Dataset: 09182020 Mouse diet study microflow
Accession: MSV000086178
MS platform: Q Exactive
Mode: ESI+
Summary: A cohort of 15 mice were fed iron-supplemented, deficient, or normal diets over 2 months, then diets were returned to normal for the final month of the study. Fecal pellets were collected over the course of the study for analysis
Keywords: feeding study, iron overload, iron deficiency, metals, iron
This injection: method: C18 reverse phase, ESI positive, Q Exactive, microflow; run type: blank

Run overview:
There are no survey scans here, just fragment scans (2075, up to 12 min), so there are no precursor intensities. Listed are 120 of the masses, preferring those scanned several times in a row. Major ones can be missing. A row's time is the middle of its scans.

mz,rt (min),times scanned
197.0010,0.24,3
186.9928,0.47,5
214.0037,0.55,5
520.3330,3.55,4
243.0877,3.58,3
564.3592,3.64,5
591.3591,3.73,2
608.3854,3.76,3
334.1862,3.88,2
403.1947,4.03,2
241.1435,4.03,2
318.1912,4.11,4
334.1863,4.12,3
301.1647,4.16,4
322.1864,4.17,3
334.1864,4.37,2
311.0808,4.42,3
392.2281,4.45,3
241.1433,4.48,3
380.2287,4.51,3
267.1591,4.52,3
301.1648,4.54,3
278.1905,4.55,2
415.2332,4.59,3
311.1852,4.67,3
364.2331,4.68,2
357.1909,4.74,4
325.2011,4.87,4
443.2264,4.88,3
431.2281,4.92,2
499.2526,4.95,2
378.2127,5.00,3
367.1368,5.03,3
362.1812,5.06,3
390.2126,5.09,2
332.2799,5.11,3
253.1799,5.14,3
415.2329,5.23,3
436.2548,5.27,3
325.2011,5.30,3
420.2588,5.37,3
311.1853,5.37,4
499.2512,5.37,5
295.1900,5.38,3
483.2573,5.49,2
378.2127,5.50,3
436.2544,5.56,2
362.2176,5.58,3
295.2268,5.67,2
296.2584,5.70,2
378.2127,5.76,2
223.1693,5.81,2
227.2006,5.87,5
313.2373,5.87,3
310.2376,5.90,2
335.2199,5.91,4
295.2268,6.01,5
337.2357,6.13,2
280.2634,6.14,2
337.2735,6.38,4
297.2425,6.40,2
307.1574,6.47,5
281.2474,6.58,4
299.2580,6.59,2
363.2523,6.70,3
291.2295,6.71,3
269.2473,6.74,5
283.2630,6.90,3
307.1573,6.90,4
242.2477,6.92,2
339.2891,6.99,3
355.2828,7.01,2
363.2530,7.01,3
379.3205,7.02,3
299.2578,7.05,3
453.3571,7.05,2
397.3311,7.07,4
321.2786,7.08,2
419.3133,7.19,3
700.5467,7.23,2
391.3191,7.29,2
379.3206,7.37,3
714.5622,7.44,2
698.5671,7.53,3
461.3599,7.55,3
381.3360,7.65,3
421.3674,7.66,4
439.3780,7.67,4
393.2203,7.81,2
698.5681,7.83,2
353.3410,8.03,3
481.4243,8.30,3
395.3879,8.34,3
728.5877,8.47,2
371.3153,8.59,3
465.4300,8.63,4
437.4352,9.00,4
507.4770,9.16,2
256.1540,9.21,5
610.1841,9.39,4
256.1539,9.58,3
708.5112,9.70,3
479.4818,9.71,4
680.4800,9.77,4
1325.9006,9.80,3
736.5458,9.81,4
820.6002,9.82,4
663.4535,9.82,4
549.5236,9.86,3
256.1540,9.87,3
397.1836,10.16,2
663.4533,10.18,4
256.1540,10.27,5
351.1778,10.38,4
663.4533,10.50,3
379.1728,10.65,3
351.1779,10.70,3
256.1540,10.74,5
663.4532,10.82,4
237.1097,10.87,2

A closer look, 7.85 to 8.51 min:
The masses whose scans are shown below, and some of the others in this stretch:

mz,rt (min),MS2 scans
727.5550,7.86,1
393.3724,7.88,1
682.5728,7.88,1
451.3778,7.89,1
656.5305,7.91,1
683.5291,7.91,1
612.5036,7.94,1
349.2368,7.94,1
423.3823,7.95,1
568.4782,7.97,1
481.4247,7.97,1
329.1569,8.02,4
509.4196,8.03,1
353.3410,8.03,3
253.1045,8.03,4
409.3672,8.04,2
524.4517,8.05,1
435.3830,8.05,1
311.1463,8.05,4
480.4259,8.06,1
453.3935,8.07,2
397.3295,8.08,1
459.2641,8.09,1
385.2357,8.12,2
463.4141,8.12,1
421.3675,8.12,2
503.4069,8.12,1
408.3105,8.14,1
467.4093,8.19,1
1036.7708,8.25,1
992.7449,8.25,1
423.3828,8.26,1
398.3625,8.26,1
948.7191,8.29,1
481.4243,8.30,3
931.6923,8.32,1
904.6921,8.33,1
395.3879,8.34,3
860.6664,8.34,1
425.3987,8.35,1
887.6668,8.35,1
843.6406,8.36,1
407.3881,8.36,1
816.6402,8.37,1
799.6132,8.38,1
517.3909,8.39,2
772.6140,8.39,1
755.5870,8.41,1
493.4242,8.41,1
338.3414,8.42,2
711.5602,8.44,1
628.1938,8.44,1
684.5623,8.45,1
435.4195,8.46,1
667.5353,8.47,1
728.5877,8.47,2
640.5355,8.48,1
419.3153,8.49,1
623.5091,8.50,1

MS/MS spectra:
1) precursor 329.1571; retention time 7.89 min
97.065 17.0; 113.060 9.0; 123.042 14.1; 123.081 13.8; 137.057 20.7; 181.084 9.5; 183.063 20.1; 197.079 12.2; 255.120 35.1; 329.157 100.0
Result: Best ion formula, uncertain: C14H26NaO7+. This ion alone may not settle the call.
Fragment ions: 329.157 C14H26NaO7+ precursor; 255.120 C11H20NaO5+ (C3H6O2 lost); 197.079 C8H14NaO4+ (C6H12O3 lost); 183.063 C7H12NaO4+ (C7H14O3 lost); 181.084 C8H14NaO3+ (C6H12O4 lost); 137.057 C6H10NaO2+ (C8H16O5 lost); 113.060 C6H9O2+; 97.065 C6H9O+

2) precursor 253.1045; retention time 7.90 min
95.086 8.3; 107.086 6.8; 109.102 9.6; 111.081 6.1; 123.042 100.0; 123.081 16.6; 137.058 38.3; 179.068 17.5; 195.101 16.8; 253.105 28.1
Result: Likely formula C11H18O5 ([M+Na]+, ion C11H18NaO5+).
Fragment ions: 253.105 C11H18NaO5+ precursor; 195.101 C9H16NaO3+ (C2H2O2 lost); 179.068 C8H12NaO3+ (C3H6O2 lost); 137.058 C6H10NaO2+ (C5H8O3 lost); 111.081 C7H11O+ (C4H7NaO4 lost); 109.102 C8H13+ (C3H5NaO5 lost); 107.086 C8H11+ (C3H7NaO5 lost); 95.086 C7H11+ (C4H7NaO5 lost)

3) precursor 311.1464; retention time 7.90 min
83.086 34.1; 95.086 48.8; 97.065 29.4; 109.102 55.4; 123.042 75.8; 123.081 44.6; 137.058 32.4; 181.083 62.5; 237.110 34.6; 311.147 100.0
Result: Best ion formula, uncertain: C14H24NaO6+.
Fragment ions: 311.147 C14H24NaO6+ precursor; 237.110 C11H18NaO4+ (C3H6O2 lost); 181.083 C8H14NaO3+ (C6H10O3 lost); 137.058 C6H10NaO2+ (C8H14O4 lost); 109.102 C8H13+; 97.065 C6H9O+; 95.086 C7H11+; 83.086 C6H11+

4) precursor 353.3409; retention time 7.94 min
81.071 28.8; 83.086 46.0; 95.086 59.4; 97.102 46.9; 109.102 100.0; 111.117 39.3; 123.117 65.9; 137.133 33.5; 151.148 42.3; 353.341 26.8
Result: Likely formula C23H44O2 ([M+H]+, ion C23H45O2+).
Fragment ions: 353.341 C23H45O2+ precursor; 151.148 C11H19+; 137.133 C10H17+; 111.117 C8H15+; 109.102 C8H13+; 97.102 C7H13+; 95.086 C7H11+; 83.086 C6H11+; 81.071 C6H9+

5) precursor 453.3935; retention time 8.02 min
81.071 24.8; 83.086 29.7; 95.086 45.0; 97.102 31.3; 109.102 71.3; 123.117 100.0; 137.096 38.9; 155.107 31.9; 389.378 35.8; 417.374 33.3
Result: Likely formula C28H52O4 ([M+H]+, ion C28H53O4+).
Fragment ions: 417.374 C28H49O2+ (2 H2O lost); 389.378 C27H49O+ (CH2O2 + H2O lost); 155.107 C9H15O2+; 109.102 C8H13+; 97.102 C7H13+; 95.086 C7H11+; 83.086 C6H11+; 81.071 C6H9+

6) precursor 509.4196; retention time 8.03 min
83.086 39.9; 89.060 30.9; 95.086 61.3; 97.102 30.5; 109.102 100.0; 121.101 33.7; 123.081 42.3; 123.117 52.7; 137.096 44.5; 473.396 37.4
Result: Best ion formula, uncertain: C31H57O5+.
Fragment ions: 109.102 C8H13+; 97.102 C7H13+; 95.086 C7H11+; 83.086 C6H11+

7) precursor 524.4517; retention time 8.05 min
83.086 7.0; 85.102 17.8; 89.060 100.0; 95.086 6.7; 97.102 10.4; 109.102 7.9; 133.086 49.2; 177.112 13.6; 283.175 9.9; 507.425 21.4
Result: [M+NH4]+ of C28H58O7; a weak lead is CCCCCCCCCCCCCCCCOCCOCCOCCOCCOCCOCCO or something close to it. Likely class: Organooxygen compounds.
Fragment ions: 507.425 C28H59O7+ (NH3 lost); 283.175 C12H27O7+; 109.102 C8H13+; 97.102 C7H13+; 95.086 C7H11+; 85.102 C6H13+; 83.086 C6H11+

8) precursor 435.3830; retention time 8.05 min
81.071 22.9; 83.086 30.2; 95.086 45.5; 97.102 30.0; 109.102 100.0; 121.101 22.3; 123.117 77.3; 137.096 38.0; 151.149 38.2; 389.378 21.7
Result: Comes out with scan 5, and together they fit one molecule, C28H52O4, as [M+H]+ there and [M+H-H2O]+ here. So this ion is probably C28H51O3+.
Fragment ions: 389.378 C27H49O+ (CH2O2 lost); 151.149 C11H19+; 109.102 C8H13+; 97.102 C7H13+; 95.086 C7H11+; 83.086 C6H11+; 81.071 C6H9+

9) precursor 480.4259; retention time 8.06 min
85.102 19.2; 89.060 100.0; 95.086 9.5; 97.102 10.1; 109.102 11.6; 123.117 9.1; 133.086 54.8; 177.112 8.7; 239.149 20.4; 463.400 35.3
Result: [M+NH4]+ of C26H54O6; a weak lead is 2-[2-[2-[2-(2-hexadecoxyethoxy)ethoxy]ethoxy]ethoxy]ethanol, CCCCCCCCCCCCCCCCOCCOCCOCCOCCOCCO or something close to it. Likely class: Organooxygen compounds.
Fragment ions: 463.400 C26H55O6+ (NH3 lost); 239.149 C10H23O6+; 109.102 C8H13+; 97.102 C7H13+; 95.086 C7H11+; 85.102 C6H13+
Chance of each structure for C26H54O6 [M+NH4]+: 2-[2-[2-[2-(2-hexadecoxyethoxy)ethoxy]ethoxy]ethoxy]ethanol, CCCCCCCCCCCCCCCCOCCOCCOCCOCCOCCO 0.34; something else 0.66

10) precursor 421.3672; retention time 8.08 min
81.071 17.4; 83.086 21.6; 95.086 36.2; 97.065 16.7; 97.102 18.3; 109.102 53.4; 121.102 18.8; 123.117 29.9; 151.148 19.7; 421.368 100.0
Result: Ion formula C27H49O3+; adduct and structure open.
Fragment ions: 421.368 C27H49O3+ precursor; 151.148 C11H19+; 109.102 C8H13+; 97.102 C7H13+; 97.065 C6H9O+; 95.086 C7H11+; 83.086 C6H11+; 81.071 C6H9+

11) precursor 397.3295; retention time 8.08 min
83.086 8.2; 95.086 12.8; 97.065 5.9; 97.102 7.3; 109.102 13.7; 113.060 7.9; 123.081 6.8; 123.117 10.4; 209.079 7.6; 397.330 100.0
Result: Small ions: 113.060 C6H9O2+, 109.102 C8H13+, 97.102 C7H13+, 97.065 C6H9O+, 95.086 C7H11+, 83.086 C6H11+. No confident formula. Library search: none.

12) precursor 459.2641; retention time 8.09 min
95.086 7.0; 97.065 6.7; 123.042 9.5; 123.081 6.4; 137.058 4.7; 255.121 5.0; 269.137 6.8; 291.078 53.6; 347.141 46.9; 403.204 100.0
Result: Mass differences fit C4H8 to 403.204. Small ions: 97.065 C6H9O+, 95.086 C7H11+. No confident formula. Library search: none.

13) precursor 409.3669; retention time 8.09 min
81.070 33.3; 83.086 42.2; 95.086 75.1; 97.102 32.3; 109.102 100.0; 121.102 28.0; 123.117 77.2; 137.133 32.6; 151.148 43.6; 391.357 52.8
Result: Ion formula C26H49O3+; adduct and structure open.
Fragment ions: 391.357 C26H47O2+ (H2O lost); 151.148 C11H19+; 137.133 C10H17+; 109.102 C8H13+; 97.102 C7H13+; 95.086 C7H11+; 83.086 C6H11+; 81.070 C6H9+

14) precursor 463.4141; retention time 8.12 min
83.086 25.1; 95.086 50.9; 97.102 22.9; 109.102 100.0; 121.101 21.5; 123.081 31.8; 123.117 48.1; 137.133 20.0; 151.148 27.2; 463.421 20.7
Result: Best ion formula, uncertain: C30H55O3+.
Fragment ions: 463.421 C30H55O3+ precursor; 151.148 C11H19+; 137.133 C10H17+; 109.102 C8H13+; 97.102 C7H13+; 95.086 C7H11+; 83.086 C6H11+

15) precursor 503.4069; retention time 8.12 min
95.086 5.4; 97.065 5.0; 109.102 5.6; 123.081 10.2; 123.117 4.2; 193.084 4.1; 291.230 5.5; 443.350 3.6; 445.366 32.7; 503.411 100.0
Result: Best ion formula, uncertain: C30H56NaO4+.
Fragment ions: 503.411 C30H56NaO4+ precursor; 445.366 C27H50NaO3+ (C3H6O lost); 443.350 C27H48NaO3+ (C3H8O lost); 291.230 C17H32NaO2+; 193.084 C9H14NaO3+; 109.102 C8H13+; 97.065 C6H9O+; 95.086 C7H11+

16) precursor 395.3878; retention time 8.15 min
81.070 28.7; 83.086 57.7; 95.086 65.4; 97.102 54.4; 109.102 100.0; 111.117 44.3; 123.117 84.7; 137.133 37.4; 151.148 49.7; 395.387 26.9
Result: Likely formula C26H50O2 ([M+H]+, ion C26H51O2+).
Fragment ions: 395.387 C26H51O2+ precursor; 151.148 C11H19+; 137.133 C10H17+; 111.117 C8H15+; 109.102 C8H13+; 97.102 C7H13+; 95.086 C7H11+; 83.086 C6H11+; 81.070 C6H9+

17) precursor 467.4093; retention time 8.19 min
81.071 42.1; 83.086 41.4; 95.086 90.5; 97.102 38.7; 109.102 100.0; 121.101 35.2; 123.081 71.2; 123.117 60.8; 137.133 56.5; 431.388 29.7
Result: Tentatively the lipid MG 26:2 (C29H54O4, [M+H]+).
Fragment ions: 431.388 C29H51O2+ (2 H2O lost); 137.133 C10H17+; 109.102 C8H13+; 97.102 C7H13+; 95.086 C7H11+; 83.086 C6H11+; 81.071 C6H9+

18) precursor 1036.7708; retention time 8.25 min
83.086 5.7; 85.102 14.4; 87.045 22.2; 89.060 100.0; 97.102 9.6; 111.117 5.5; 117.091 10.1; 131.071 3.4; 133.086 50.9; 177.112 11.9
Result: Likely formula C52H106O18 ([M+NH4]+, ion C52H110NO18+).
Fragment ions: 177.112 C8H17O4+; 133.086 C6H13O3+; 117.091 C6H13O2+; 111.117 C8H15+; 97.102 C7H13+; 89.060 C4H9O2+; 87.045 C4H7O2+; 85.102 C6H13+; 83.086 C6H11+
Chance of each structure for C52H106O18 [M+NH4]+: CCCCCCCCCCCCCCCCCCOCCOCCOCCOCCOCCOCCOCCOCCOCCOCCOCCOCCOCCOCCOCCOCCOCCO 0.48; something else 0.52

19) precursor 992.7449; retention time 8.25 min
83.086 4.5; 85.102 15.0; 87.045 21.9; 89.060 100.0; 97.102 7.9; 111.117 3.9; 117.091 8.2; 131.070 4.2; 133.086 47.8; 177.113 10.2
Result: [M+NH4]+ of C50H102O17; a weak lead is CCCCCCCCCCCCCCCCCCOCCOCCOCCOCCOCCOCCOCCOCCOCCOCCOCCOCCOCCOCCOCCOCCO or something close to it.
Fragment ions: 177.113 C8H17O4+; 133.086 C6H13O3+; 131.070 C6H11O3+; 117.091 C6H13O2+; 97.102 C7H13+; 89.060 C4H9O2+; 87.045 C4H7O2+; 85.102 C6H13+; 83.086 C6H11+

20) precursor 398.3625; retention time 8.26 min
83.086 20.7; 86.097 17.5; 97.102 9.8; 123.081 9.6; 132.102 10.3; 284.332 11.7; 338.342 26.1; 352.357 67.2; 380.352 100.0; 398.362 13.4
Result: Likely formula C24H47NO3 ([M+H]+, ion C24H48NO3+).
Fragment ions: 398.362 C24H48NO3+ precursor; 380.352 C24H46NO2+ (H2O lost); 352.357 C23H46NO+ (CH2O2 lost); 338.342 C22H44NO+ (C2H4O2 lost); 284.332 C19H42N+ (C5H6O3 lost); 132.102 C6H14NO2+; 97.102 C7H13+; 86.097 C5H12N+; 83.086 C6H11+

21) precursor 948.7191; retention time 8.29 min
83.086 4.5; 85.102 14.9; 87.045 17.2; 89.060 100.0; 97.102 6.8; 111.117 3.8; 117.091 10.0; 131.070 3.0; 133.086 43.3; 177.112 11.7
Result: Likely formula C48H98O16 ([M+NH4]+, ion C48H102NO16+).
Fragment ions: 177.112 C8H17O4+; 133.086 C6H13O3+; 117.091 C6H13O2+; 97.102 C7H13+; 89.060 C4H9O2+; 87.045 C4H7O2+; 85.102 C6H13+; 83.086 C6H11+
Chance of each structure for C48H98O16 [M+NH4]+: CCCCCCCCCCCCCCCCCCOCCOCCOCCOCCOCCOCCOCCOCCOCCOCCOCCOCCOCCOCCOCCO 0.48; something else 0.52

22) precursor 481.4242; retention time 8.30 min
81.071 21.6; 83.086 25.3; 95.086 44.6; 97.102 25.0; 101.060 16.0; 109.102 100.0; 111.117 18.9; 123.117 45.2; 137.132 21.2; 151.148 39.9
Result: Ion formula C30H57O4+; adduct and structure open.
Fragment ions: 151.148 C11H19+; 137.132 C10H17+; 111.117 C8H15+; 109.102 C8H13+; 101.060 C5H9O2+; 97.102 C7H13+; 95.086 C7H11+; 83.086 C6H11+; 81.071 C6H9+

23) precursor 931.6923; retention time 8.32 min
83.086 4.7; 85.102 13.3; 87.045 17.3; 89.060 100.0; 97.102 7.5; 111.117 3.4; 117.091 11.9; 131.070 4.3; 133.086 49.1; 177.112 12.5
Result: Comes out with scan 21, and together they fit one molecule, C48H98O16, as [M+NH4]+ there and [M+H]+ here. [M+H]+ of C48H98O16; a weak lead is CCCCCCCCCCCCCCCCCCOCCOCCOCCOCCOCCOCCOCCOCCOCCOCCOCCOCCOCCOCCOCCO or something close to it.
Fragment ions: 177.112 C8H17O4+; 133.086 C6H13O3+; 131.070 C6H11O3+; 117.091 C6H13O2+; 97.102 C7H13+; 89.060 C4H9O2+; 87.045 C4H7O2+; 85.102 C6H13+; 83.086 C6H11+
Chance of each structure for C48H98O16 [M+H]+: CCCCCCCCCCCCCCCCCCOCCOCCOCCOCCOCCOCCOCCOCCOCCOCCOCCOCCOCCOCCOCCO 0.39; something else 0.61

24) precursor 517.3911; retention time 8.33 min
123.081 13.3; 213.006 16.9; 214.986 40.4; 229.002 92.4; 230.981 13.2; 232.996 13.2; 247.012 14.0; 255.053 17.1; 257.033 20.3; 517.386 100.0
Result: No confident formula. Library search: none.

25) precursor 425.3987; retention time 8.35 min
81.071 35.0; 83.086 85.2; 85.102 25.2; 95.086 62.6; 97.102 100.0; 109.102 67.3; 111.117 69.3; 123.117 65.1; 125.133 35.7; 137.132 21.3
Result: Best ion formula, uncertain: C27H53O3+.
Fragment ions: 137.132 C10H17+; 125.133 C9H17+; 111.117 C8H15+; 109.102 C8H13+; 97.102 C7H13+; 95.086 C7H11+; 85.102 C6H13+; 83.086 C6H11+; 81.071 C6H9+

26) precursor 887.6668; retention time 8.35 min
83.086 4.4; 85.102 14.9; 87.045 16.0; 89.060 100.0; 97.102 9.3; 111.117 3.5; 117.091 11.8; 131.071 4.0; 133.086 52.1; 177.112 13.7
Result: Best ion formula, uncertain: C46H95O15+. This ion alone may not settle the call.
Fragment ions: 177.112 C8H17O4+; 133.086 C6H13O3+; 117.091 C6H13O2+; 97.102 C7H13+; 89.060 C4H9O2+; 87.045 C4H7O2+; 85.102 C6H13+; 83.086 C6H11+

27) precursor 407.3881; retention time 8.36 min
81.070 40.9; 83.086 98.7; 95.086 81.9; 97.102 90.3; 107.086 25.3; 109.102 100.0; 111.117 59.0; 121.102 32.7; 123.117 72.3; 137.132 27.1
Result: Probably FA 27:2, C27H50O2, as [M+H]+.
Fragment ions: 137.132 C10H17+; 111.117 C8H15+; 109.102 C8H13+; 107.086 C8H11+; 97.102 C7H13+; 95.086 C7H11+; 83.086 C6H11+; 81.070 C6H9+

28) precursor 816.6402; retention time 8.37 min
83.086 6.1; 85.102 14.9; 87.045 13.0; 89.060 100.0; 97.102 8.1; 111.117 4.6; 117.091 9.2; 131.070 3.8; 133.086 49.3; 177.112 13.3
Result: Likely formula C42H86O13 ([M+NH4]+, ion C42H90NO13+). Likely class: Organooxygen compounds.
Fragment ions: 177.112 C8H17O4+; 133.086 C6H13O3+; 117.091 C6H13O2+; 111.117 C8H15+; 97.102 C7H13+; 89.060 C4H9O2+; 87.045 C4H7O2+; 85.102 C6H13+; 83.086 C6H11+

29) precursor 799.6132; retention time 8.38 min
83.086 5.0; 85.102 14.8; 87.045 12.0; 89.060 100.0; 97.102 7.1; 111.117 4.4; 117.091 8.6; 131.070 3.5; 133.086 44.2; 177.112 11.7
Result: Appears at about the same time as scan 28, and the two masses fit one molecule, C42H86O13, as [M+NH4]+ there and [M+H]+ here. That would make the ion C42H87O13+.
Fragment ions: 177.112 C8H17O4+; 133.086 C6H13O3+; 117.091 C6H13O2+; 111.117 C8H15+; 97.102 C7H13+; 89.060 C4H9O2+; 87.045 C4H7O2+; 85.102 C6H13+; 83.086 C6H11+

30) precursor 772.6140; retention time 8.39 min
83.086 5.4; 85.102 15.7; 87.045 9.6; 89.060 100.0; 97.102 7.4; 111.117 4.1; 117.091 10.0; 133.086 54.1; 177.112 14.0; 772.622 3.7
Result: [M+NH4]+ of C40H82O12; probably CCCCCCCCCCCCCCCCCCOCCOCCOCCOCCOCCOCCOCCOCCOCCOCCOCCO or a near isomer. Likely class: Organooxygen compounds.
Fragment ions: 772.622 C40H86NO12+ precursor; 177.112 C8H17O4+; 133.086 C6H13O3+; 117.091 C6H13O2+; 111.117 C8H15+; 97.102 C7H13+; 89.060 C4H9O2+; 87.045 C4H7O2+; 85.102 C6H13+; 83.086 C6H11+

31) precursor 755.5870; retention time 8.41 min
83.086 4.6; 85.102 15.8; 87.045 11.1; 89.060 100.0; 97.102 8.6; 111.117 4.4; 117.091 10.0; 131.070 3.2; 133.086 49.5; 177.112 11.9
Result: Appears at about the same time as scan 30, and together they fit one molecule, C40H82O12, as [M+NH4]+ there and [M+H]+ here. That would make the ion C40H83O12+.
Fragment ions: 177.112 C8H17O4+; 133.086 C6H13O3+; 117.091 C6H13O2+; 111.117 C8H15+; 97.102 C7H13+; 89.060 C4H9O2+; 87.045 C4H7O2+; 85.102 C6H13+; 83.086 C6H11+

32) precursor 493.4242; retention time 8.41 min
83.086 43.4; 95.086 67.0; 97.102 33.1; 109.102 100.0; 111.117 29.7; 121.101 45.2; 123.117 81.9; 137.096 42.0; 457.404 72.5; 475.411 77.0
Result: Ion formula C31H57O4+; adduct and structure open.
Fragment ions: 457.404 C31H53O2+ (2 H2O lost); 111.117 C8H15+; 109.102 C8H13+; 97.102 C7H13+; 95.086 C7H11+; 83.086 C6H11+

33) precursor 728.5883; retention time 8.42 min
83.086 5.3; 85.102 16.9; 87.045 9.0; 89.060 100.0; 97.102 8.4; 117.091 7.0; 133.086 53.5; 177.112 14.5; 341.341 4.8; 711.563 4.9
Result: [M+NH4]+ of C38H78O11; a weak lead is CCCCCCCCCCCCCCCCCCOCCOCCOCCOCCOCCOCCOCCOCCOCCOCCO or something close to it. Likely class: Organooxygen compounds.
Fragment ions: 711.563 C38H79O11+ (NH3 lost); 117.091 C6H13O2+; 97.102 C7H13+; 87.045 C4H7O2+; 85.102 C6H13+; 83.086 C6H11+

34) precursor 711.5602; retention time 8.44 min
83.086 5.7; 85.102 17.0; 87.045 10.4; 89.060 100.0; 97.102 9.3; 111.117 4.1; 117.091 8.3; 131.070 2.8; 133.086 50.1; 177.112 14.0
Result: Appears at about the same time as scan 33, and together they fit one molecule, C38H78O11, as [M+NH4]+ there and [M+H]+ here. So this ion is probably C38H79O11+.
Fragment ions: 117.091 C6H13O2+; 111.117 C8H15+; 97.102 C7H13+; 87.045 C4H7O2+; 85.102 C6H13+; 83.086 C6H11+
Chance of each structure for C38H78O11 [M+H]+: CCCCCCCCCCCCOCCOCCOCCOCCOCCOCCOCCOCCOCCOCCOCCCCCC 0.15; CCCCCCCCCCCCOCC(C)OCC(C)OCC(C)OCC(C)OCC(C)OCC(C)OCCOCCOCCOCCO 0.15; CCCCCCCCCCCCCCCCCCOCCOCCOCCOCCOCCOCCOCCOCCOCCOCCO 0.10; something else 0.60

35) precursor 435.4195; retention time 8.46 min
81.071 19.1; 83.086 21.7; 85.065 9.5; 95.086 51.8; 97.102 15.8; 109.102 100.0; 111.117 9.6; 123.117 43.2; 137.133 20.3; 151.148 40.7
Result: Ion formula C29H55O2+; adduct and structure open.
Fragment ions: 151.148 C11H19+; 137.133 C10H17+; 111.117 C8H15+; 109.102 C8H13+; 97.102 C7H13+; 95.086 C7H11+; 85.065 C5H9O+; 83.086 C6H11+; 81.071 C6H9+

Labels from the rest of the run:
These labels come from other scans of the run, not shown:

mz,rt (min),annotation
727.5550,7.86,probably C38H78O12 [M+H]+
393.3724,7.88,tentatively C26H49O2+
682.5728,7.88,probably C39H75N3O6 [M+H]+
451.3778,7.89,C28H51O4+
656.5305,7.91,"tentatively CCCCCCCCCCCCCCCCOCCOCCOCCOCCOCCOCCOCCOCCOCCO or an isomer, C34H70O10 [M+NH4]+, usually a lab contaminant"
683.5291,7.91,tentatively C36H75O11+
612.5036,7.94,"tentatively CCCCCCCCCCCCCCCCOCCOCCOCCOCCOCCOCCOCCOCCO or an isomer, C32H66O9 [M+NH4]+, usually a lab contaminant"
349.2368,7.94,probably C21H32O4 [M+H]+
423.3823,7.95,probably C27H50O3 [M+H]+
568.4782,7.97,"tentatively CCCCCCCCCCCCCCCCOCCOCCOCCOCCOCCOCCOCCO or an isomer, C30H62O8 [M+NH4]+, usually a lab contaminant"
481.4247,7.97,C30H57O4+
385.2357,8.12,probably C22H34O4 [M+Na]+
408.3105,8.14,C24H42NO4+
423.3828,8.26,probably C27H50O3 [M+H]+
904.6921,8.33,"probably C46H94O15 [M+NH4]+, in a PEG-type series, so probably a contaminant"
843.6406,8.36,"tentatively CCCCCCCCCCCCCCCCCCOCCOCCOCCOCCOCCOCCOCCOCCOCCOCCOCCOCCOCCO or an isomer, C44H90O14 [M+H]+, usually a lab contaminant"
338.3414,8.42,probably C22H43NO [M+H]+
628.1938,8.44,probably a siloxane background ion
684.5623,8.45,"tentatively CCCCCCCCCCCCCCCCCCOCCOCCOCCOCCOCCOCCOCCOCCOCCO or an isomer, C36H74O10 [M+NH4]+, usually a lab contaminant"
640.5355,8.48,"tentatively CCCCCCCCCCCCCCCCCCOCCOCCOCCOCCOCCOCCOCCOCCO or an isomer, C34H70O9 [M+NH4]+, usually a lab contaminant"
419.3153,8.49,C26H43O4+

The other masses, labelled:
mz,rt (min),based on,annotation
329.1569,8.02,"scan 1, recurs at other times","tentatively C14H26NaO7+ (perhaps background, or a peak's tail)"
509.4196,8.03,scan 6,tentatively C31H57O5+
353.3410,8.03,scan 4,probably C23H44O2 [M+H]+
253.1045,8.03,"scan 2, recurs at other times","probably C11H18O5 [M+Na]+ (perhaps background, or a peak's tail)"
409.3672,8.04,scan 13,C26H49O3+
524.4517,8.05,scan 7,"tentatively CCCCCCCCCCCCCCCCOCCOCCOCCOCCOCCOCCO or an isomer, C28H58O7 [M+NH4]+, usually a lab contaminant"
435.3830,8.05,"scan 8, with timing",probably [M+H-H2O]+ of the molecule that gives 453.3935 (C28H52O4)
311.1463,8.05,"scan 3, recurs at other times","tentatively C14H24NaO6+ (perhaps background, or a peak's tail)"
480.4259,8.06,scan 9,"tentatively 2-[2-[2-[2-(2-hexadecoxyethoxy)ethoxy]ethoxy]ethoxy]ethanol or an isomer, C26H54O6 [M+NH4]+, usually a lab contaminant"
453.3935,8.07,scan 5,probably C28H52O4 [M+H]+
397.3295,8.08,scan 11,unlabelled
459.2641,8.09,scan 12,unlabelled
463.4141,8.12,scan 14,tentatively C30H55O3+
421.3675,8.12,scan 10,C27H49O3+
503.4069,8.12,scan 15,tentatively C30H56NaO4+
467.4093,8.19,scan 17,"tentatively MG 26:2, C29H54O4 [M+H]+"
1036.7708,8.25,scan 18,"probably C52H106O18 [M+NH4]+, in a PEG-type series, so probably a contaminant"
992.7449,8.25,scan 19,"tentatively CCCCCCCCCCCCCCCCCCOCCOCCOCCOCCOCCOCCOCCOCCOCCOCCOCCOCCOCCOCCOCCOCCO or an isomer, C50H102O17 [M+NH4]+, usually a lab contaminant"
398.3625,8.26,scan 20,probably C24H47NO3 [M+H]+
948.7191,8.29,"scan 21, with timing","probably [M+NH4]+ of the molecule that gives 931.6923 (C48H98O16), usually a lab contaminant"
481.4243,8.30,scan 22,C30H57O4+
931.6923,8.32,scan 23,"tentatively CCCCCCCCCCCCCCCCCCOCCOCCOCCOCCOCCOCCOCCOCCOCCOCCOCCOCCOCCOCCOCCO or an isomer, C48H98O16 [M+H]+, usually a lab contaminant"
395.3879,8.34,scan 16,probably C26H50O2 [M+H]+
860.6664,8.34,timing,"probably [M+NH4]+ of the molecule that gives 843.6406 (C44H90O14), usually a lab contaminant"
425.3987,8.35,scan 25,tentatively C27H53O3+
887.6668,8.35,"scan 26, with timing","probably [M+H]+ of the molecule that gives 904.6921 (C46H94O15), in a PEG-type series, so probably a contaminant"
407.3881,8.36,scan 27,"likely FA 27:2, C27H50O2 [M+H]+"
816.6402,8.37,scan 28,"probably C42H86O13 [M+NH4]+, in a PEG-type series, so probably a contaminant"
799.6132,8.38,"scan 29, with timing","probably [M+H]+ of the molecule that gives 816.6402 (C42H86O13), in a PEG-type series, so probably a contaminant"
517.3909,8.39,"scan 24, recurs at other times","unlabelled (perhaps background, or a peak's tail)"
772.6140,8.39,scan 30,"likely CCCCCCCCCCCCCCCCCCOCCOCCOCCOCCOCCOCCOCCOCCOCCOCCOCCO or an isomer, C40H82O12 [M+NH4]+, usually a lab contaminant"
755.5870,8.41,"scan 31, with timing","probably [M+H]+ of the molecule that gives 772.6140 (C40H82O12), usually a lab contaminant"
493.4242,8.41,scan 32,C31H57O4+
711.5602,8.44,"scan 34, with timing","probably [M+H]+ of the molecule that gives 728.5877 (C38H78O11), usually a lab contaminant"
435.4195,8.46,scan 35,C29H55O2+
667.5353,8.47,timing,"probably [M+H]+ of the molecule that gives 684.5623 (C36H74O10), usually a lab contaminant"
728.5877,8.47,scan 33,"tentatively CCCCCCCCCCCCCCCCCCOCCOCCOCCOCCOCCOCCOCCOCCOCCOCCO or an isomer, C38H78O11 [M+NH4]+, usually a lab contaminant"
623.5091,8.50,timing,"probably [M+H]+ of the molecule that gives 640.5355 (tentatively CCCCCCCCCCCCCCCCCCOCCOCCOCCOCCOCCOCCOCCOCCO or an isomer), usually a lab contaminant"

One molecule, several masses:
- At 8.07 min, 2 masses probably come from one molecule, C28H52O4: 453.3935 [M+H]+ and 435.3830 [M+H-H2O]+.
- At 8.32 min, 2 masses probably come from one molecule, tentatively CCCCCCCCCCCCCCCCCCOCCOCCOCCOCCOCCOCCOCCOCCOCCOCCOCCOCCOCCOCCOCCO or an isomer (C48H98O16), usually a lab contaminant: 931.6923 [M+H]+ and 948.7191 [M+NH4]+.
- At 8.33 min, 2 masses probably come from one molecule, C46H94O15, in a PEG-type series, so probably a contaminant: 904.6921 [M+NH4]+ and 887.6668 [M+H]+.
- At 8.36 min, 2 masses probably come from one molecule, tentatively CCCCCCCCCCCCCCCCCCOCCOCCOCCOCCOCCOCCOCCOCCOCCOCCOCCOCCOCCO or an isomer (C44H90O14), usually a lab contaminant: 843.6406 [M+H]+ and 860.6664 [M+NH4]+.
- At 8.37 min, 2 masses probably come from one molecule, C42H86O13, in a PEG-type series, so probably a contaminant: 816.6402 [M+NH4]+ and 799.6132 [M+H]+.
- At 8.39 min, 2 masses probably come from one molecule, likely CCCCCCCCCCCCCCCCCCOCCOCCOCCOCCOCCOCCOCCOCCOCCOCCOCCO or an isomer (C40H82O12), usually a lab contaminant: 772.6140 [M+NH4]+ and 755.5870 [M+H]+.
- At 8.45 min, 2 masses probably come from one molecule, tentatively CCCCCCCCCCCCCCCCCCOCCOCCOCCOCCOCCOCCOCCOCCOCCO or an isomer (C36H74O10), usually a lab contaminant: 684.5623 [M+NH4]+ and 667.5353 [M+H]+.
- At 8.47 min, 2 masses probably come from one molecule, tentatively CCCCCCCCCCCCCCCCCCOCCOCCOCCOCCOCCOCCOCCOCCOCCOCCO or an isomer (C38H78O11), usually a lab contaminant: 728.5877 [M+NH4]+ and 711.5602 [M+H]+.
- At 8.48 min, 2 masses probably come from one molecule, tentatively CCCCCCCCCCCCCCCCCCOCCOCCOCCOCCOCCOCCOCCOCCO or an isomer (C34H70O9), usually a lab contaminant: 640.5355 [M+NH4]+ and 623.5091 [M+H]+.